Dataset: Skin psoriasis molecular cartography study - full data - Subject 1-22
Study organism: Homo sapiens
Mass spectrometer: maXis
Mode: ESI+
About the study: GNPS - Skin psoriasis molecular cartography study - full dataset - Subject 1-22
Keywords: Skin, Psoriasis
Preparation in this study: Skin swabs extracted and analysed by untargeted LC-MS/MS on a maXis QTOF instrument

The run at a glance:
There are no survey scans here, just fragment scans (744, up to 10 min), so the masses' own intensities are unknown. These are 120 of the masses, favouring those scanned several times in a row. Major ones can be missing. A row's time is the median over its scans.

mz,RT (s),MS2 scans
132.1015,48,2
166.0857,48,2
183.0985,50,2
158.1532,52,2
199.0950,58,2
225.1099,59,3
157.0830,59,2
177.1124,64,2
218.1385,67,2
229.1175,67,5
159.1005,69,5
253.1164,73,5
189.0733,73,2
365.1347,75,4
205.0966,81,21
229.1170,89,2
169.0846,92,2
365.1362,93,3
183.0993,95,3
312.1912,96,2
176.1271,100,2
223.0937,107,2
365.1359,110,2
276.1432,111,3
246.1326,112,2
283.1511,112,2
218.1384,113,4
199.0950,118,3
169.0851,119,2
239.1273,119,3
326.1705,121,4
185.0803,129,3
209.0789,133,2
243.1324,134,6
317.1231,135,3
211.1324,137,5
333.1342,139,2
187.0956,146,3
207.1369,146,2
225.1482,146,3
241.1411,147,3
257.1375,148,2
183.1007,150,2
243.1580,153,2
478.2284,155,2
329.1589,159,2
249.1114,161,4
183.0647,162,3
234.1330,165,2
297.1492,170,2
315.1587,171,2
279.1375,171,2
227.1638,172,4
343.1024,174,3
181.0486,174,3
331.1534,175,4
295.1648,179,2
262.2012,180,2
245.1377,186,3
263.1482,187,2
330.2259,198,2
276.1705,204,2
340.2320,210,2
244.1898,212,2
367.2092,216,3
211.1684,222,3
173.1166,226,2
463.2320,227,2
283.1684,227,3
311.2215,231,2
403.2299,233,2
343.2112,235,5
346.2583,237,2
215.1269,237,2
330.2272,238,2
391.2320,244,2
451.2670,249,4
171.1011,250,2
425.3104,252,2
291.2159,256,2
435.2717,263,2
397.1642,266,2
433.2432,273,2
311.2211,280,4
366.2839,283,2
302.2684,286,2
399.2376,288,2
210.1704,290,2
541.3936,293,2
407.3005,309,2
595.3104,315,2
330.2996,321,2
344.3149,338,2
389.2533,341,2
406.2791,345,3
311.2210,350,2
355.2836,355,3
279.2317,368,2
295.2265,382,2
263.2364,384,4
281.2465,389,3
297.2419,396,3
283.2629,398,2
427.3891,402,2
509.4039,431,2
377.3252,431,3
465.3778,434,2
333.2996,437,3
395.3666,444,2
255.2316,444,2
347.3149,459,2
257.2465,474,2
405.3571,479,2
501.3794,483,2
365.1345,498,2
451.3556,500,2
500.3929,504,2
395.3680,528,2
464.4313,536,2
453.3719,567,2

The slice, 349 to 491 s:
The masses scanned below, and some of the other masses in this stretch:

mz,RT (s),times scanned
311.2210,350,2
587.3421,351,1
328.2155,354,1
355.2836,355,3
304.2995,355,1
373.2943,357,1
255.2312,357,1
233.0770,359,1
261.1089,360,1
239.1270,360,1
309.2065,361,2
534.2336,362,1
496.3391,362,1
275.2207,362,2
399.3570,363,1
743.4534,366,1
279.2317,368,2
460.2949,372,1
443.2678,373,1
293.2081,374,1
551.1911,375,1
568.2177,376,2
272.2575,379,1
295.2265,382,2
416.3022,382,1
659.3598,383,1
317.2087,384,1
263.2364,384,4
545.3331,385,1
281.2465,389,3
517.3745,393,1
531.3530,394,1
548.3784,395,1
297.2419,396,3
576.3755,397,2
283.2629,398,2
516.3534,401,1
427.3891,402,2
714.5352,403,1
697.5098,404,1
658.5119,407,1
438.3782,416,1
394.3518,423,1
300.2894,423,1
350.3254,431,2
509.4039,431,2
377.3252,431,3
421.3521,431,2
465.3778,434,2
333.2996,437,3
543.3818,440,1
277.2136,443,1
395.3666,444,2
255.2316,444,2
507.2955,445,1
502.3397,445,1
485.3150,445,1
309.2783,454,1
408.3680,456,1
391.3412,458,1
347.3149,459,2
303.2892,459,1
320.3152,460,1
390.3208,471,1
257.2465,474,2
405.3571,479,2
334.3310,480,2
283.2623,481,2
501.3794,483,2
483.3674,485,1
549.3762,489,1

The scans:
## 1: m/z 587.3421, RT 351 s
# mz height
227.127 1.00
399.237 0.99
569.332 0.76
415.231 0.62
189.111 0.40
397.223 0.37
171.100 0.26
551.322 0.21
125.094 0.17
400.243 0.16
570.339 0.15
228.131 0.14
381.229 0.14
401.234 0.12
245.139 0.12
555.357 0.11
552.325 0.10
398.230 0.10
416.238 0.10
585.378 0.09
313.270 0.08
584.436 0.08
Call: Tentative composition C30H51O11+.
Annotated peaks: 171.100: C9H15O3+; 189.111: C9H17O4+; 227.127: C12H19O4+; 245.139: C12H21O5+; 313.270: C19H37O3+; 381.229: C21H33O6+; 397.223: C21H33O7+; 398.230: C21H34O7+•; 399.237: C21H35O7+; 401.234: C17H37O10+; 415.231: C21H35O8+; 551.322: C30H47O9+ (loss of 2 H2O); 569.332: C30H49O10+ (loss of H2O); 570.339: C30H50O10+•

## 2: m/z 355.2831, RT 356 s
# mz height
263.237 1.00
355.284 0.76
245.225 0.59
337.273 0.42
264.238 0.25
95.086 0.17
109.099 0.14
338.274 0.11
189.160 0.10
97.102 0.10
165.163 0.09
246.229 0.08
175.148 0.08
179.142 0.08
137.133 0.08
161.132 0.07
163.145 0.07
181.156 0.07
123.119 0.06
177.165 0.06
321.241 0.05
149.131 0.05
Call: Level 3: C21H38O4 | [M+H]+ | MG 18:2 or isomer. Compound class: monoacylglycerol.
Annotated peaks: 95.086: C7H11+; 97.102: C7H13+; 137.133: C10H17+; 149.131: C11H17+; 161.132: C12H17+; 165.163: C12H21+; 175.148: C13H19+; 179.142: C12H19O+; 245.225: C18H29+; 263.237: C18H31O+ (loss of C3H8O3); 337.273: C21H37O3+ (loss of H2O); 355.284: C21H39O4+ precursor

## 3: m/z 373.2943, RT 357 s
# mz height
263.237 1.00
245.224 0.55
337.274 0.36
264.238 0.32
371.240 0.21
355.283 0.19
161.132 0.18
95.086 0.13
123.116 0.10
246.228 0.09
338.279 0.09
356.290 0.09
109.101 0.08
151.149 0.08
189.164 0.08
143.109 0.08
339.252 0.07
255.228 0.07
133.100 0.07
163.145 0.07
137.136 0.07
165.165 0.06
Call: Ion C21H41O5+, likely [M+H]+ of C21H40O5; structure open. (p = 0.93).
Annotated peaks: 95.086: C7H11+; 109.101: C8H13+; 123.116: C9H15+; 133.100: C10H13+; 161.132: C12H17+; 189.164: C14H21+; 245.224: C18H29+; 263.237: C18H31O+; 337.274: C21H37O3+ (loss of 2 H2O); 339.252: C20H35O4+; 355.283: C21H39O4+ (loss of H2O)

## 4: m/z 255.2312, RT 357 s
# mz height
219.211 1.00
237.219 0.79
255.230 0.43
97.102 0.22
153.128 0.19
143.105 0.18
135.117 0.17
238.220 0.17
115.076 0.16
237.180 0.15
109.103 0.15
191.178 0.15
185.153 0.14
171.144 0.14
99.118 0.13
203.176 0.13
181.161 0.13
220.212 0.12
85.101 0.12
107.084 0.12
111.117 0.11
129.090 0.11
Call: Likely the lipid FA 16:1 (C16H30O2, [M+H]+). (p = 0.84).
Annotated peaks: 85.101: C6H13+; 97.102: C7H13+; 99.118: C7H15+; 107.084: C8H11+; 111.117: C8H15+; 115.076: C6H11O2+; 129.090: C7H13O2+; 135.117: C10H15+; 143.105: C8H15O2+; 185.153: C11H21O2+ (loss of C5H10); 191.178: C14H23+; 219.211: C16H27+ (loss of 2 H2O); 255.230: C16H31O2+ precursor

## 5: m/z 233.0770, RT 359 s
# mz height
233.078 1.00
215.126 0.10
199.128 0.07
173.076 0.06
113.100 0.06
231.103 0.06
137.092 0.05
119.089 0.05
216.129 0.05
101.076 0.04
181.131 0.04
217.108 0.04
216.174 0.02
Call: Tentative composition C11H14NaO4+. This scan alone may not settle the call.

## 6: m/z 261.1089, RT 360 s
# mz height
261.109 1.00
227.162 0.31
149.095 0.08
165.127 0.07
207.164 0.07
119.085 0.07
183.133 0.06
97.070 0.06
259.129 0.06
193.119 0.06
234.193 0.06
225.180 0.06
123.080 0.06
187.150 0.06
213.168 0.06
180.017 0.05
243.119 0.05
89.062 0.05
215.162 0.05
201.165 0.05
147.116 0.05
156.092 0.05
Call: Low-mass fragments fit 147.116 C11H15+, 119.085 C9H11+. No confident formula. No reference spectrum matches.

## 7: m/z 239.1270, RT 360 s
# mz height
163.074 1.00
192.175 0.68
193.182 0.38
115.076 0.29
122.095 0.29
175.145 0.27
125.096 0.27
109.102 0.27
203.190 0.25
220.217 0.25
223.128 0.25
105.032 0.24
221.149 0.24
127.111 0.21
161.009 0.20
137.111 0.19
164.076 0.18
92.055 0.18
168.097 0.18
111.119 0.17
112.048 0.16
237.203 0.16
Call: Tentative composition C13H19O4+.

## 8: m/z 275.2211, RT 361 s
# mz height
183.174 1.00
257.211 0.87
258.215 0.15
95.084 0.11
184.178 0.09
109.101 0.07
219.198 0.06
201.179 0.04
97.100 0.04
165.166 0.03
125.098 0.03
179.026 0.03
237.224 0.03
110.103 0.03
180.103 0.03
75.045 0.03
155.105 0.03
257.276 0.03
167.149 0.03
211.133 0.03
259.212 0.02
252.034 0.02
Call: [M+H]+ of MG 12:0, C15H30O4. (p = 0.90).
Annotated peaks: 95.084: C7H11+; 97.100: C7H13+; 109.101: C8H13+; 183.174: C12H23O+ (loss of C3H8O3); 257.211: C15H29O3+ (loss of H2O)

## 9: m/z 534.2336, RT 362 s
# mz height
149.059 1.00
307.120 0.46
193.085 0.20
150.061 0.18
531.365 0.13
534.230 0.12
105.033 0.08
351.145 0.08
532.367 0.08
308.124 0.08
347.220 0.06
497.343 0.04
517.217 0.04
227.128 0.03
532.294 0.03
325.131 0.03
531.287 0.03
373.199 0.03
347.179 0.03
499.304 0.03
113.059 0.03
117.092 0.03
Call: Composition C27H36NO10+; not identified further. (p = 0.98). Likely class: Benzene and substituted derivatives.
Annotated peaks: 105.033: C7H5O+; 149.059: C9H9O2+; 193.085: C11H13O3+; 307.120: C19H17NO3+•; 347.220: C21H31O4+; 534.230: C27H36NO10+ precursor

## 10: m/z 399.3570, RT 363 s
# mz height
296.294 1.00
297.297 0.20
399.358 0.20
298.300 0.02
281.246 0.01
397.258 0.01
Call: [M+H]+ of C23H46N2O3; probably pendecamaine, CCCCCCCCCCCCCCCC(=O)NCCC[N+](C)(C)CC(=O)[O-] or a near isomer. (p = 0.80). Likely class: Carboxylic acids and derivatives.
Annotated peaks: 296.294: C19H38NO+; 399.358: C23H47N2O3+ precursor

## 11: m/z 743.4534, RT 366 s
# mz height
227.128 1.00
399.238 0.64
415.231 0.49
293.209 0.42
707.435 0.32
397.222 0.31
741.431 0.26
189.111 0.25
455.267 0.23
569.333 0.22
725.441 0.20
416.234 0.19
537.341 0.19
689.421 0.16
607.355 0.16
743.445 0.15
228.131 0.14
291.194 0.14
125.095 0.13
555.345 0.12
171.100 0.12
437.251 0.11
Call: Mass differences fit H2O to 725.441, 3 H2O to 689.421. No confident formula. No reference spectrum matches.

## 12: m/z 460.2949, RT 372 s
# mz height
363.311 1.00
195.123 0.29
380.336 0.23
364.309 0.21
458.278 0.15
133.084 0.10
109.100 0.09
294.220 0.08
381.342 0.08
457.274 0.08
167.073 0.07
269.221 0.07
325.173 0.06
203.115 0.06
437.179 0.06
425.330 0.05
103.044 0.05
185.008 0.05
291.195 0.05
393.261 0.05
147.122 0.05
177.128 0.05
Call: Tentatively CCCCCCCCCCCCOCCOCCOCCOCCOS(=O)(=O)O or a related isomer (C20H42O8S, [M+NH4]+). (p = 0.55). Likely class: Organic sulfuric acids and derivatives. This scan alone may not settle the call.
Annotated peaks: 109.100: C8H13+; 167.073: C6H15O3S+; 195.123: C8H19O5+; 363.311: C20H43O5+ (loss of H3NO3S)

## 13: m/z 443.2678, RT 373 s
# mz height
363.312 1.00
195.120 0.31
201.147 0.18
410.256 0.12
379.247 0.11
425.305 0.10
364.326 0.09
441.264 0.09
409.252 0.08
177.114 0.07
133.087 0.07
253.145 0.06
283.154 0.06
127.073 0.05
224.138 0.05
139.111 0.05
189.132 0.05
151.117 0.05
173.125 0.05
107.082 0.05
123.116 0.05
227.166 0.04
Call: Elutes with scan 12, and together they fit one molecule, C20H42O8S, as [M+NH4]+ there and [M+H]+ here. Tentatively CCCCCCCCCCCCOCCOCCOCCOCCOS(=O)(=O)O or a related isomer (C20H42O8S, [M+H]+). (p = 0.66). Likely class: Organic sulfuric acids and derivatives. This scan alone may not settle the call.
Annotated peaks: 123.116: C9H15+; 139.111: C9H15O+; 195.120: C12H19S+; 201.147: C11H21O3+; 253.145: C11H25O4S+; 363.312: C20H43O5+ (loss of SO3)

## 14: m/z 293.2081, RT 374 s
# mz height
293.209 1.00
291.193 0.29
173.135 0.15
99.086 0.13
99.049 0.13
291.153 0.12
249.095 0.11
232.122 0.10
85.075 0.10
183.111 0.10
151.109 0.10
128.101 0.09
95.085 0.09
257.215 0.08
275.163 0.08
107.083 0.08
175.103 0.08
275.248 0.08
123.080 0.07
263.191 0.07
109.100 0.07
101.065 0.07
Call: Composition C16H30NaO3+; not identified further. Another ion of the same compound would help confirm this.

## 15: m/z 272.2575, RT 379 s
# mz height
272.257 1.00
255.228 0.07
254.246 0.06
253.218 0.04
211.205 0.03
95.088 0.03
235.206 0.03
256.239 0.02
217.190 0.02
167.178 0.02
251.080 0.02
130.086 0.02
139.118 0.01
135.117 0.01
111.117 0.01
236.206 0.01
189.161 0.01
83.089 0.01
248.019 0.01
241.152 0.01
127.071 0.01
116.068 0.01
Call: Ion C16H34NO2+, likely [M+H]+ of C16H33NO2; structure open.

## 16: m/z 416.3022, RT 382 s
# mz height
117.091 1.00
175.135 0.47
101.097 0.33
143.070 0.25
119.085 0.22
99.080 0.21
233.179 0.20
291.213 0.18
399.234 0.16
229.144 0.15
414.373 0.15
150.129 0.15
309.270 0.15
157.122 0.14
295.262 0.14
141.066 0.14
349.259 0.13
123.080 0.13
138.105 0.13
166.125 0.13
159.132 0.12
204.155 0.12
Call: Low-mass fragments fit 119.085 C9H11+. No confident formula. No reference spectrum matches.

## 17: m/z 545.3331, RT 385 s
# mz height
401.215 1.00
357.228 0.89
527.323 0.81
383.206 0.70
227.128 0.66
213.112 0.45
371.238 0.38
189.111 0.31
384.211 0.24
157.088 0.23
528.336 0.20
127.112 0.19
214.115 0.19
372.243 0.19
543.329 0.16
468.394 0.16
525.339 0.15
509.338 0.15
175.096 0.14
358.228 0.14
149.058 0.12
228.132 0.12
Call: Tentative composition C28H49O10+.
Annotated peaks: 127.112: C8H15O+; 149.058: C9H9O2+; 175.096: C8H15O4+; 189.111: C9H17O4+; 213.112: C11H17O4+; 227.128: C12H19O4+; 357.228: C19H33O6+; 383.206: C20H31O7+; 401.215: C20H33O8+; 527.323: C28H47O9+ (loss of H2O)

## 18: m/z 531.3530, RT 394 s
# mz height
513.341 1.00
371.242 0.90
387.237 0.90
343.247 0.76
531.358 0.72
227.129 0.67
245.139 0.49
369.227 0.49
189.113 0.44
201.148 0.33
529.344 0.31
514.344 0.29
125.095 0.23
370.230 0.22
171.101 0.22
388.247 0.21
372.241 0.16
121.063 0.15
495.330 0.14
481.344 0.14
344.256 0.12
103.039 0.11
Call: Mass differences fit H2O to 513.341, 2 H2O to 495.330. Low-mass fragments fit 103.039 C4H7O3+. Formula candidates: C29H47N4O5+ 0.34. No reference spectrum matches.

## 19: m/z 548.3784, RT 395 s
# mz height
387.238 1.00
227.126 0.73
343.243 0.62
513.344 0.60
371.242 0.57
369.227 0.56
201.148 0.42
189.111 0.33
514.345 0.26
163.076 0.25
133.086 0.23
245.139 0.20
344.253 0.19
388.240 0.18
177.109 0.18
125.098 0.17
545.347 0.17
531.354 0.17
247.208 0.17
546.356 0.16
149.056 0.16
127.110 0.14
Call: Tentative composition C26H55NNaO9+. Another ion of the same compound would help confirm this.

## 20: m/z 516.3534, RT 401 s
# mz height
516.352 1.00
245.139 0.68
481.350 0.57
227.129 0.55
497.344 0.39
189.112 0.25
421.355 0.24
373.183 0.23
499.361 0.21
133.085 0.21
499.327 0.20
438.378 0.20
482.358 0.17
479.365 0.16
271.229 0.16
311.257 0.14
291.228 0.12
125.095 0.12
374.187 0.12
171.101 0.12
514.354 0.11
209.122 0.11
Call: Mass differences fit NH3 to 499.327. Formula candidates: C26H51N3O5P+ 0.19. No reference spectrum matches.

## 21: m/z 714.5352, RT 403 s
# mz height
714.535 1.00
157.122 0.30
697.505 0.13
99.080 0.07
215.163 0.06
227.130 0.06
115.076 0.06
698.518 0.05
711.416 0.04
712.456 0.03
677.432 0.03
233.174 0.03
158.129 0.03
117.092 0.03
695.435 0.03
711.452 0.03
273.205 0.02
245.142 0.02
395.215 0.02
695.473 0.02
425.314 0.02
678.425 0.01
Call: Tentative composition C36H76NO12+. Another ion of the same compound would help confirm this. (p = 0.60).
Annotated peaks: 99.080: C6H11O+; 115.076: C6H11O2+; 157.122: C9H17O2+; 215.163: C12H23O3+; 227.130: C15H17NO+•; 233.174: C12H25O4+; 273.205: C15H29O4+; 697.505: C36H73O12+ (loss of NH3); 714.535: C36H76NO12+ precursor

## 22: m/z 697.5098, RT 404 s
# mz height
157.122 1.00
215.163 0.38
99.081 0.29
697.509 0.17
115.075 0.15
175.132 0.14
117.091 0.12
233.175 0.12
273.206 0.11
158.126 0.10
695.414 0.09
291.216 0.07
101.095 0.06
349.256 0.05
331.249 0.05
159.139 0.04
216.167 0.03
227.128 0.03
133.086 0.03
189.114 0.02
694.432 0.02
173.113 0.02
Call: Tentative composition C36H73O12+. (p = 0.71).
Annotated peaks: 99.081: C6H11O+; 101.095: C6H13O+; 115.075: C6H11O2+; 117.091: C6H13O2+; 157.122: C9H17O2+; 175.132: C9H19O3+; 215.163: C12H23O3+; 233.175: C12H25O4+; 273.206: C15H29O4+; 291.216: C15H31O5+; 331.249: C18H35O5+; 349.256: C18H37O6+; 697.509: C36H73O12+ precursor
Ranked candidates: C=CCOCC(C)OCC(C)OCC(C)OCC(C)OCC(C)OCC(C)OCC(C)OCC(C)OCC(C)OCC(C)OCC(C)O as [M+H]+ (in silico), p=13%; PPG (12), CC(O)COC(C)COC(C)COC(C)COC(C)COC(C)COC(C)COC(C)COC(C)COC(C)COC(C)COC(C)CO as [M+H-H2O]+, p=3%; C=CCOC(C)COC(C)COC(C)COC(C)COC(C)COC(C)COC(C)COC(C)COC(C)COC(C)COC(C)CO as [M+H]+ (in silico), p=3%; other, p=81%

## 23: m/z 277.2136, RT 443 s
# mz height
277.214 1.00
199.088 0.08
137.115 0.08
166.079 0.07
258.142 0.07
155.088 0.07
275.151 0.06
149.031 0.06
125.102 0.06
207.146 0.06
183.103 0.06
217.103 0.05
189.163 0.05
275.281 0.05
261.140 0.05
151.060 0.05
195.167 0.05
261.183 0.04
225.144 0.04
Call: Composition C16H30NaO2+; not identified further. Another ion of the same compound would help confirm this.

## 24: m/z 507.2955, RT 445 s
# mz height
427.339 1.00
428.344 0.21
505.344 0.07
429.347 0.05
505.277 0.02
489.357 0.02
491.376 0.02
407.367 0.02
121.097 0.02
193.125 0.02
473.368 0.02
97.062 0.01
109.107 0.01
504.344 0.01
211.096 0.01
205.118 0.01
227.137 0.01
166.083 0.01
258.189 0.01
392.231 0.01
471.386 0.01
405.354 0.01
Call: Tentatively CCCCCCCCCCCCCCCOCCOCCOCCOCCOS(=O)(=O)O or a related isomer (C23H48O8S, [M+Na]+). (p = 0.66). Likely class: Organic sulfuric acids and derivatives.
Annotated peaks: 427.339: C23H48NaO5+ (loss of SO3)

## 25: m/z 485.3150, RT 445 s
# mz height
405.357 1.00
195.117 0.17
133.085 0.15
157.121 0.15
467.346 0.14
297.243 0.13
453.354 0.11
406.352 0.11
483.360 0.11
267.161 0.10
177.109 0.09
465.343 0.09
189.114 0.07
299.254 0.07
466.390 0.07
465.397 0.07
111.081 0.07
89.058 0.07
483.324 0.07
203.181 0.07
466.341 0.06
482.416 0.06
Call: Elutes with scan 24, and the two masses fit one molecule, C23H48O8S, as [M+Na]+ there and [M+H]+ here. Tentatively CCCCCCCCCCCCCCCOCCOCCOCCOCCOS(=O)(=O)O or a related isomer (C23H48O8S, [M+H]+). (p = 0.63). Likely class: Organic sulfuric acids and derivatives. Another ion of the same compound would help confirm this.
Annotated peaks: 89.058: C4H9O2+; 111.081: C7H11O+; 133.085: C6H13O3+; 157.121: C9H17O2+; 195.117: C15H15+; 203.181: C12H27S+; 267.161: C12H27O4S+; 405.357: C23H49O5+ (loss of SO3)

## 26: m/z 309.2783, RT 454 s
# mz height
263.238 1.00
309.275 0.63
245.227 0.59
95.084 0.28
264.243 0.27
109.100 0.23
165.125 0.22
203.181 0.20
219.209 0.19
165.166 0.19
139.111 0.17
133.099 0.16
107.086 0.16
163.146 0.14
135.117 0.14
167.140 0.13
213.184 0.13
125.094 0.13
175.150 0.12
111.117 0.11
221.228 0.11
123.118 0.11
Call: A weak lead: FA 18:2 ethyl ester, C20H36O2, [M+H]+. (p = 0.56).
Annotated peaks: 95.084: C7H11+; 107.086: C8H11+; 109.100: C8H13+; 111.117: C8H15+; 135.117: C10H15+; 139.111: C9H15O+; 163.146: C12H19+; 213.184: C13H25O2+ (loss of C7H12); 219.209: C16H27+ (loss of C4H10O2); 245.227: C18H29+; 263.238: C18H31O+ (loss of C2H6O); 309.275: C20H37O2+ precursor

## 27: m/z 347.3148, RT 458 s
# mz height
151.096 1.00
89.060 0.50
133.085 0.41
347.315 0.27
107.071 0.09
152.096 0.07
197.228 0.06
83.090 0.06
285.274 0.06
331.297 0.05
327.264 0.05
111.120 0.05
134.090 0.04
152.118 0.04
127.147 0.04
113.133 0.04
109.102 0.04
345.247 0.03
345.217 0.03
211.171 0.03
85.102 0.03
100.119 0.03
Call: Tentatively 2-[2-(2-tetradecoxyethoxy)ethoxy]ethanol, CCCCCCCCCCCCCCOCCOCCOCCO or a related isomer (C20H42O4, [M+H]+). (p = 0.70). Likely class: Organooxygen compounds.
Annotated peaks: 113.133: C8H17+; 127.147: C9H19+; 151.096: C6H15O4+; 347.315: C20H43O4+ precursor

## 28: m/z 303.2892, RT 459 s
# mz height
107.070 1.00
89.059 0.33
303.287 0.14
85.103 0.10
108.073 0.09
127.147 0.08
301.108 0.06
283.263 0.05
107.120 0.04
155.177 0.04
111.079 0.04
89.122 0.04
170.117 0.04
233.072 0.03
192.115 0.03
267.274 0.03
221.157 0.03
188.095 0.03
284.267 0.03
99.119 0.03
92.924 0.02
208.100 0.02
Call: Ion C18H39O3+, likely [M+H]+ of C18H38O3; structure open. This scan alone may not settle the call. (p = 0.87).
Annotated peaks: 107.070: C4H11O3+; 127.147: C9H19+; 303.287: C18H39O3+ precursor
Ranked candidates for C18H38O3 [M+H]+: 2-(2-tetradecoxyethoxy)ethanol, CCCCCCCCCCCCCCOCCOCCO, p=41%; other, p=59%

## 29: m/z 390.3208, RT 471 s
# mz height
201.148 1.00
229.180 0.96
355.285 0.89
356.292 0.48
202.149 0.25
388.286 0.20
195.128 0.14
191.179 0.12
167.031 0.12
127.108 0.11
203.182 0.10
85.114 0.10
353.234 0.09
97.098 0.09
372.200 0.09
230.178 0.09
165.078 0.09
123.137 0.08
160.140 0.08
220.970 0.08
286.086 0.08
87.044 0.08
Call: Tentative composition C21H44NO5+.
Annotated peaks: 87.044: C4H7O2+; 191.179: C14H23+; 201.148: C11H21O3+; 229.180: C13H25O3+; 355.285: C21H39O4+ (loss of H2O + NH3)

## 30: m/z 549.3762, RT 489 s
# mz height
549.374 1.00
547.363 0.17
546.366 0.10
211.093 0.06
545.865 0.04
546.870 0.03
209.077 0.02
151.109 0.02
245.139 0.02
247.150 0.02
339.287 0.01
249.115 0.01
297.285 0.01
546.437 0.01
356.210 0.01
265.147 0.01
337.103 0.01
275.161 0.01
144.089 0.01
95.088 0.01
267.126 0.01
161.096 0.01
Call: Tentative composition C30H54NaO7+.

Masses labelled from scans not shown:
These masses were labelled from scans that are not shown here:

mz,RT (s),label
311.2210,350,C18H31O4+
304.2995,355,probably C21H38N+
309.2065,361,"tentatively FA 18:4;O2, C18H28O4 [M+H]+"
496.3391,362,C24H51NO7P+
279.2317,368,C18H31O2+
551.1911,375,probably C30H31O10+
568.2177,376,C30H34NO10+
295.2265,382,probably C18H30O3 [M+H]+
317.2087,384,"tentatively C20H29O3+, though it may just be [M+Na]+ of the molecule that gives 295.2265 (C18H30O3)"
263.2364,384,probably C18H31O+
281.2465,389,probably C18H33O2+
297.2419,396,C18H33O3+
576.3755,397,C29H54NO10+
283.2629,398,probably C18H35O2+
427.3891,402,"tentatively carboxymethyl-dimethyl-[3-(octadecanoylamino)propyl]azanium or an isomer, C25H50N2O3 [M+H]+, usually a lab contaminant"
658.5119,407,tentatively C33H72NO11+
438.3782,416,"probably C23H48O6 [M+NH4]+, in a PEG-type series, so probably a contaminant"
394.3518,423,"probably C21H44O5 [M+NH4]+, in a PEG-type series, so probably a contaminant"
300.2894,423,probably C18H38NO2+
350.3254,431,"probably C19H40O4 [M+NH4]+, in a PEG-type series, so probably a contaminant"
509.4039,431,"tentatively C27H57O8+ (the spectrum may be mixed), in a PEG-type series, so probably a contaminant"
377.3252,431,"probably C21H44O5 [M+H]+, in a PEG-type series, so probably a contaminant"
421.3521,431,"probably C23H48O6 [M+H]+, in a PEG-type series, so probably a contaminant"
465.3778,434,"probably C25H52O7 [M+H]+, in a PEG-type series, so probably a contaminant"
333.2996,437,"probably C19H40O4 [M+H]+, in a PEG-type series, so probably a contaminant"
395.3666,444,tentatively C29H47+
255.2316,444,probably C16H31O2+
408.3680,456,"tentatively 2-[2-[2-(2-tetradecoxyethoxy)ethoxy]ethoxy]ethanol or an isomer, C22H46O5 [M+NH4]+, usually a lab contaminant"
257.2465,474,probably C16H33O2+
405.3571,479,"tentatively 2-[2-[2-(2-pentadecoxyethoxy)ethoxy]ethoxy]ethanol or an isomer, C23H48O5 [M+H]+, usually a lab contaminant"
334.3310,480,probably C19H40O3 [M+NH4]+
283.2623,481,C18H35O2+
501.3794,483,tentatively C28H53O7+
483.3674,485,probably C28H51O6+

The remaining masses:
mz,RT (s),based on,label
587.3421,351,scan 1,tentatively C30H51O11+
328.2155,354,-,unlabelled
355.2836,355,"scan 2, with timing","tentatively MG 18:2 or an isomer, C21H38O4 [M+H]+, though it may just be [M+H-H2O]+ of the molecule that gives 373.2943 (C21H40O5)"
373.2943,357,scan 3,probably C21H40O5 [M+H]+
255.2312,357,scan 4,"likely FA 16:1, C16H30O2 [M+H]+"
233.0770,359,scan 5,tentatively C11H14NaO4+
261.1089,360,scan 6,unlabelled
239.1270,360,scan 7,tentatively C13H19O4+
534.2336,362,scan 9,C27H36NO10+
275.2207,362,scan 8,"MG 12:0, C15H30O4 [M+H]+"
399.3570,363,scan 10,"likely pendecamaine or an isomer, C23H46N2O3 [M+H]+, usually a lab contaminant"
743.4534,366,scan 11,unlabelled
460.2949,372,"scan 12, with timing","probably [M+NH4]+ of the molecule that gives 443.2678 (tentatively CCCCCCCCCCCCOCCOCCOCCOCCOS(=O)(=O)O or an isomer), usually a lab contaminant"
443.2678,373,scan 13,"tentatively CCCCCCCCCCCCOCCOCCOCCOCCOS(=O)(=O)O or an isomer, C20H42O8S [M+H]+, usually a lab contaminant"
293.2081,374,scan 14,probably C16H30NaO3+
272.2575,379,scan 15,probably C16H33NO2 [M+H]+
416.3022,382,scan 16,unlabelled
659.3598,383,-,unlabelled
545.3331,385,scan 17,tentatively C28H49O10+
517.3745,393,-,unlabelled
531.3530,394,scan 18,unlabelled
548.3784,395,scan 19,tentatively C26H55NNaO9+
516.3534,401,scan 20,unlabelled
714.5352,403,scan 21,tentatively C36H76NO12+
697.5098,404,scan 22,tentatively C36H73O12+
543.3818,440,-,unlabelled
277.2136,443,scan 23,probably C16H30NaO2+
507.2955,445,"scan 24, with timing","probably [M+Na]+ of the molecule that gives 485.3150 (tentatively CCCCCCCCCCCCCCCOCCOCCOCCOCCOS(=O)(=O)O or an isomer), usually a lab contaminant"
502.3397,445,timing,"probably [M+NH4]+ of the molecule that gives 485.3150 (tentatively CCCCCCCCCCCCCCCOCCOCCOCCOCCOS(=O)(=O)O or an isomer), usually a lab contaminant"
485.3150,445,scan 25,"tentatively CCCCCCCCCCCCCCCOCCOCCOCCOCCOS(=O)(=O)O or an isomer, C23H48O8S [M+H]+, usually a lab contaminant"
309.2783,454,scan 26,"tentatively FA 18:2 ethyl ester, C20H36O2 [M+H]+"
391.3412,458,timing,"probably [M+H]+ of the molecule that gives 408.3680 (C22H46O5), usually a lab contaminant"
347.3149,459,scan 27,"tentatively 2-[2-(2-tetradecoxyethoxy)ethoxy]ethanol or an isomer, C20H42O4 [M+H]+, usually a lab contaminant"
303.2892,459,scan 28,probably C18H38O3 [M+H]+
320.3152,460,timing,probably [M+NH4]+ of the molecule that gives 303.2892 (C18H38O3)
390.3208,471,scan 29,tentatively C21H44NO5+
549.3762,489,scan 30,tentatively C30H54NaO7+

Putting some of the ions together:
- At 373 s, 2 masses probably come from one molecule, tentatively CCCCCCCCCCCCOCCOCCOCCOCCOS(=O)(=O)O or an isomer (C20H42O8S), usually a lab contaminant: 443.2678 [M+H]+ and 460.2949 [M+NH4]+.
- At 445 s, 3 masses probably come from one molecule, tentatively CCCCCCCCCCCCCCCOCCOCCOCCOCCOS(=O)(=O)O or an isomer (C23H48O8S), usually a lab contaminant: 485.3150 [M+H]+, 507.2955 [M+Na]+ and 502.3397 [M+NH4]+.
- At 456 s, 2 masses probably come from one molecule, tentatively 2-[2-[2-(2-tetradecoxyethoxy)ethoxy]ethoxy]ethanol or an isomer (C22H46O5), usually a lab contaminant: 408.3680 [M+NH4]+ and 391.3412 [M+H]+.
- At 459 s, 2 masses probably come from one molecule, C18H38O3: 303.2892 [M+H]+ and 320.3152 [M+NH4]+.